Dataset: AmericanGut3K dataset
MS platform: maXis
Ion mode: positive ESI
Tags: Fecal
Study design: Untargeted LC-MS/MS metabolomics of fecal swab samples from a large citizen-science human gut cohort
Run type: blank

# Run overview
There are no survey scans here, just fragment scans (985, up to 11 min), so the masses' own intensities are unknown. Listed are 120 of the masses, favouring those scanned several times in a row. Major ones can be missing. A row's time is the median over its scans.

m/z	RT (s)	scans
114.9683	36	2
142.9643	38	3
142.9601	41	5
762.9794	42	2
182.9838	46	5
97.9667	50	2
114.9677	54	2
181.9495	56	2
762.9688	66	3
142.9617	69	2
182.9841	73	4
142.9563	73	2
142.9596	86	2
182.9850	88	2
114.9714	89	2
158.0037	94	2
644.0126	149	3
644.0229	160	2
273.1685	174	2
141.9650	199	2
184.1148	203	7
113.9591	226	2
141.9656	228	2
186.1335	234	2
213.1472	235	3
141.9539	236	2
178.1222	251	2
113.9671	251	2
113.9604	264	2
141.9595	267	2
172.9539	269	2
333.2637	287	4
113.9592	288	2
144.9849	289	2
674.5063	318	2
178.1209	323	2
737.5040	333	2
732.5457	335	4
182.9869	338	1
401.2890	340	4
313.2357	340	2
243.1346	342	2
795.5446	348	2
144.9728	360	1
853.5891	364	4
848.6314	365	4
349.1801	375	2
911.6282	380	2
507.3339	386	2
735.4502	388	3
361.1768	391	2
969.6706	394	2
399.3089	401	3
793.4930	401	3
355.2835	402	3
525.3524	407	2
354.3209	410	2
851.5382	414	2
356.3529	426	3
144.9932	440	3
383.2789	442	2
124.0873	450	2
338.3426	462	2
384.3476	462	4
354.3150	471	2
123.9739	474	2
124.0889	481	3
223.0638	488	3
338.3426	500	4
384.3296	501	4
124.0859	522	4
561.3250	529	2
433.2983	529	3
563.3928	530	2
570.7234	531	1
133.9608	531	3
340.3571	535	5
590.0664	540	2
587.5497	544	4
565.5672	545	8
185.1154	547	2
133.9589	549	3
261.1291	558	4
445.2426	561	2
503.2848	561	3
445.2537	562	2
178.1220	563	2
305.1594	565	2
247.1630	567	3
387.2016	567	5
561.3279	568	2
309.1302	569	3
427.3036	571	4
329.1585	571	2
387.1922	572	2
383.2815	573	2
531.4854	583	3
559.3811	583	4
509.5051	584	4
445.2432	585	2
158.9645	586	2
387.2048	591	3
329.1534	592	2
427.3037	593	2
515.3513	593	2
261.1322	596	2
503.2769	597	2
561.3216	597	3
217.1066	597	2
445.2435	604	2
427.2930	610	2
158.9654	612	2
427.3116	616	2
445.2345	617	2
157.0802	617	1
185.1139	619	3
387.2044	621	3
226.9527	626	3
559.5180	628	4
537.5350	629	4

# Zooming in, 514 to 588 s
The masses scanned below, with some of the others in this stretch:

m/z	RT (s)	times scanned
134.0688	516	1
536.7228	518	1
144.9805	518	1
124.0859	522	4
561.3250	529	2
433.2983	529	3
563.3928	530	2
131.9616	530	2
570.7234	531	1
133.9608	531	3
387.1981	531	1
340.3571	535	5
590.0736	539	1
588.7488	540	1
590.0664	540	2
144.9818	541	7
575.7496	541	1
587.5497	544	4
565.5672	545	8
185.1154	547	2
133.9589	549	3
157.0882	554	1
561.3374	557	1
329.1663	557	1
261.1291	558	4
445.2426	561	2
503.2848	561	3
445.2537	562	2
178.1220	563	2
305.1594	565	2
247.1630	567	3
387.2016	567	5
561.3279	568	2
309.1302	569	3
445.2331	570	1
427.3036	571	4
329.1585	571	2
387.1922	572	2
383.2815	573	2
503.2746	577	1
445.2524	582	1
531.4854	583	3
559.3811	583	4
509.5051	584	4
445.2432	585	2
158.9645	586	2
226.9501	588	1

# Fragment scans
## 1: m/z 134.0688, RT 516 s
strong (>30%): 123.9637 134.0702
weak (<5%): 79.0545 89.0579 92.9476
Best ion formula, uncertain: C5H9N3Na+. Much of the strong signal is not assigned to this ion.

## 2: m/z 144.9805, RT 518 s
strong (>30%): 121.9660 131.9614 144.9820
Likely inorganic or metal-containing ion.

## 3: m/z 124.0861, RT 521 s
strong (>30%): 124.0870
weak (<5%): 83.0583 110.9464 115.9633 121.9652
Best ion formula, uncertain: C6H10N3+. A better scan would help confirm this.

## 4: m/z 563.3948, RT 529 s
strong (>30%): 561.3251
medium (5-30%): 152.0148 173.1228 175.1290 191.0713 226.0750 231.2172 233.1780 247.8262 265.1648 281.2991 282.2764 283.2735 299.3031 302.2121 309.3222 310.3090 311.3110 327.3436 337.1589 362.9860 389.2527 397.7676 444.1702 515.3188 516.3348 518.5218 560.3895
Best ion formula, uncertain: C33H55O7+. A better scan would help confirm this. Much of the strong signal is not assigned to this ion.

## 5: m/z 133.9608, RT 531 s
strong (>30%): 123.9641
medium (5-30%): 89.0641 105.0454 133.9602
Likely inorganic or metal-containing ion. A better scan would help confirm this.

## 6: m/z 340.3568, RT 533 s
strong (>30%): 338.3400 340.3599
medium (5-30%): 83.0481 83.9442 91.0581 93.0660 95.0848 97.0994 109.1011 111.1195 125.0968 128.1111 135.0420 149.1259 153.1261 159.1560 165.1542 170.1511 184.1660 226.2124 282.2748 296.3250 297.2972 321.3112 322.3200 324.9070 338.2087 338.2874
Tentative formulas, best first: C22H46NO+, score 0.30. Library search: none.

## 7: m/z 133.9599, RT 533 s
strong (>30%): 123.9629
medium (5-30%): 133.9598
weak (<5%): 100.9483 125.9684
Likely inorganic or metal-containing ion.

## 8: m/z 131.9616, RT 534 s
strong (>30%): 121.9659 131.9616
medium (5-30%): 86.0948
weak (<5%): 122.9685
Likely inorganic or metal-containing ion.

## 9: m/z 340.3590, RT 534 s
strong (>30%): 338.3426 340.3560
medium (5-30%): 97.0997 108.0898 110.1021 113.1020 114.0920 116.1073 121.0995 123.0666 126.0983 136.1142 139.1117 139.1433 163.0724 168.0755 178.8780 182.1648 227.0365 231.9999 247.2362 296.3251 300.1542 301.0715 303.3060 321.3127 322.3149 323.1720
Composition C22H46NO+; not identified further. A better scan would help confirm this.

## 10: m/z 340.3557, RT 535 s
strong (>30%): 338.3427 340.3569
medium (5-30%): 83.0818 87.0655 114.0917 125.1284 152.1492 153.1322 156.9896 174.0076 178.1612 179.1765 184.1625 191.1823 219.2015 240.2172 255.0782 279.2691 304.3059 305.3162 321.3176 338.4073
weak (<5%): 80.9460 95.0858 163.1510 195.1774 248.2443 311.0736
Best ion formula, uncertain: C22H46NO+. A better scan would help confirm this.

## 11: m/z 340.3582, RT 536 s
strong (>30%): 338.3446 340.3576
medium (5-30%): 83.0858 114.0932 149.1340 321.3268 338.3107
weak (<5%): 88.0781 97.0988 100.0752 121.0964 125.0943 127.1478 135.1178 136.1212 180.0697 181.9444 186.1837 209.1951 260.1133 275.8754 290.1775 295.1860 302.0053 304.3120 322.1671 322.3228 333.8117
Best ion formula, uncertain: C22H46NO+. A better scan would help confirm this.

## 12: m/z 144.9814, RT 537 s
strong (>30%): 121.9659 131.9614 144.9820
Likely inorganic or metal-containing ion.

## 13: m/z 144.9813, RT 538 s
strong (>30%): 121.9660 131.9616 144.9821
Likely inorganic or metal-containing ion.

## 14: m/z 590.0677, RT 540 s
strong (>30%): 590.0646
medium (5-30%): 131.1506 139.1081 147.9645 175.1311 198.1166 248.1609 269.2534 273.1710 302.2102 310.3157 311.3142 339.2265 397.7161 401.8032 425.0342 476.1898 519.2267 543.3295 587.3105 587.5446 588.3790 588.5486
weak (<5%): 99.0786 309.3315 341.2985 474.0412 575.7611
Likely inorganic or metal-containing ion. A better scan would help confirm this.

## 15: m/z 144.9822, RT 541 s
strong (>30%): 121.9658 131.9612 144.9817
Likely inorganic or metal-containing ion.

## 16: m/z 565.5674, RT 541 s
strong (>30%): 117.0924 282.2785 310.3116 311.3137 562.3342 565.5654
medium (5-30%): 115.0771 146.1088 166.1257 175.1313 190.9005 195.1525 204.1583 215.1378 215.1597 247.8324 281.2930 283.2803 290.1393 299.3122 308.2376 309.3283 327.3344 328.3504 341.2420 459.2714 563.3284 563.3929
Best ion formula, uncertain: C36H73N2O2+.
Fragment ions:
565.5654 precursor
327.3344 C20H43N2O+
310.3116 C20H40NO+
282.2785 C18H36NO+
281.2930 C18H37N2+
146.1088 C11H14+•
Structure candidates for C36H72N2O2 [M+H]+, most likely first:
N-[2-(hexadecanoylamino)ethyl]octadecanamide, CCCCCCCCCCCCCCCCCC(=O)NCCNC(=O)CCCCCCCCCCCCCCC, p=21%
N-[4-(hexadecanoylamino)butyl]hexadecanamide, CCCCCCCCCCCCCCCC(=O)NCCCCNC(=O)CCCCCCCCCCCCCCC, p=13%
none of these, p=66%

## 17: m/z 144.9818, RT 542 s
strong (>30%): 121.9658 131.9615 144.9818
Likely inorganic or metal-containing ion.

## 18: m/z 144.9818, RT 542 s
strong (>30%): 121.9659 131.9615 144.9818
Likely inorganic or metal-containing ion.

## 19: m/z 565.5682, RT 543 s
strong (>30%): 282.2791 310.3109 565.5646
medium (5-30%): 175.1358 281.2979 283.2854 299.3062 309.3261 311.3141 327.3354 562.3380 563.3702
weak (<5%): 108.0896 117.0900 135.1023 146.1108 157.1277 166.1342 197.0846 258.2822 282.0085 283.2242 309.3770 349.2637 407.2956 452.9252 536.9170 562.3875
Likely N-[2-(hexadecanoylamino)ethyl]octadecanamide, CCCCCCCCCCCCCCCCCC(=O)NCCNC(=O)CCCCCCCCCCCCCCC or a close isomer (C36H72N2O2, [M+H]+).
Fragment ions:
565.5646 precursor
327.3354 C20H43N2O+
310.3109 C20H40NO+
309.3261 C20H41N2+
299.3062 C18H39N2O+
282.2791 C18H36NO+
175.1358 C12H17N+•
117.0900 C6H13O2+

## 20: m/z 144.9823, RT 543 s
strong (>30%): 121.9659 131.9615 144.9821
Likely inorganic or metal-containing ion.

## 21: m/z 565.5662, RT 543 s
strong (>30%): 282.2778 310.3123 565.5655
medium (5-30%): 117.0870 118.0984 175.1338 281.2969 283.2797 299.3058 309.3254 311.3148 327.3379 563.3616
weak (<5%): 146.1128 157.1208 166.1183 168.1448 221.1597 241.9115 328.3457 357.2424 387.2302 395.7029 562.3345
Composition C36H73N2O2+; not identified further. A better scan would help confirm this.

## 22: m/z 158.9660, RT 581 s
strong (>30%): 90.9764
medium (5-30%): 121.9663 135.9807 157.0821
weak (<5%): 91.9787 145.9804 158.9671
Likely salt cluster ion.

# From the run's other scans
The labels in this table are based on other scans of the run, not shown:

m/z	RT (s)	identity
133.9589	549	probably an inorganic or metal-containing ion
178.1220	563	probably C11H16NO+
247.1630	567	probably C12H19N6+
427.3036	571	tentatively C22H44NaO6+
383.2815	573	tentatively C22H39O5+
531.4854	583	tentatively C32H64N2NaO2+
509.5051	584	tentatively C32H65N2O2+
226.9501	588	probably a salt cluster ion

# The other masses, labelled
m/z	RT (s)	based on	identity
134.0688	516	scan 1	tentatively C5H9N3Na+ (the spectrum may be mixed)
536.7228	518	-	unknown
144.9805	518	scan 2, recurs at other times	probably an inorganic or metal-containing ion (perhaps background, or a peak's tail)
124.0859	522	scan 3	tentatively C6H10N3+
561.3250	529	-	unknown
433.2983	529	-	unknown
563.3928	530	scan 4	tentatively C33H55O7+ (the spectrum may be mixed)
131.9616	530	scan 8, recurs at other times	probably an inorganic or metal-containing ion (perhaps background, or a peak's tail)
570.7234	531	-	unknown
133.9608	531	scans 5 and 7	probably an inorganic or metal-containing ion
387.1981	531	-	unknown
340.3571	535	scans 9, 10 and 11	probably C22H46NO+
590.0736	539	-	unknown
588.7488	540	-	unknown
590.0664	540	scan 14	probably an inorganic or metal-containing ion
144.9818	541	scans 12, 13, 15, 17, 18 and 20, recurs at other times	probably an inorganic or metal-containing ion (perhaps background, or a peak's tail)
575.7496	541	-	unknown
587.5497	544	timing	probably [M+Na]+ of the molecule that gives 565.5672 (likely N-[2-(hexadecanoylamino)ethyl]octadecanamide or an isomer), usually a lab contaminant
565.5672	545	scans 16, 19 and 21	likely N-[2-(hexadecanoylamino)ethyl]octadecanamide or an isomer, C36H72N2O2 [M+H]+, usually a lab contaminant
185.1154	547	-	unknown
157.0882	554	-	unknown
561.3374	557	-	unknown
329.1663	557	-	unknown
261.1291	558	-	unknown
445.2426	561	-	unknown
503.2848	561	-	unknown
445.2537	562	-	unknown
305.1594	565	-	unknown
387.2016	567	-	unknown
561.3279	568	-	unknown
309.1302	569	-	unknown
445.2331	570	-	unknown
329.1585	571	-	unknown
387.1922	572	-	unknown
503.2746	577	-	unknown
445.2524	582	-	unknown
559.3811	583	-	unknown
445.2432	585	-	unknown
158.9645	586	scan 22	probably a salt cluster ion

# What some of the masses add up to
- At 545 s, 2 masses probably come from one molecule, likely N-[2-(hexadecanoylamino)ethyl]octadecanamide or an isomer (C36H72N2O2), usually a lab contaminant: 565.5672 [M+H]+ and 587.5497 [M+Na]+.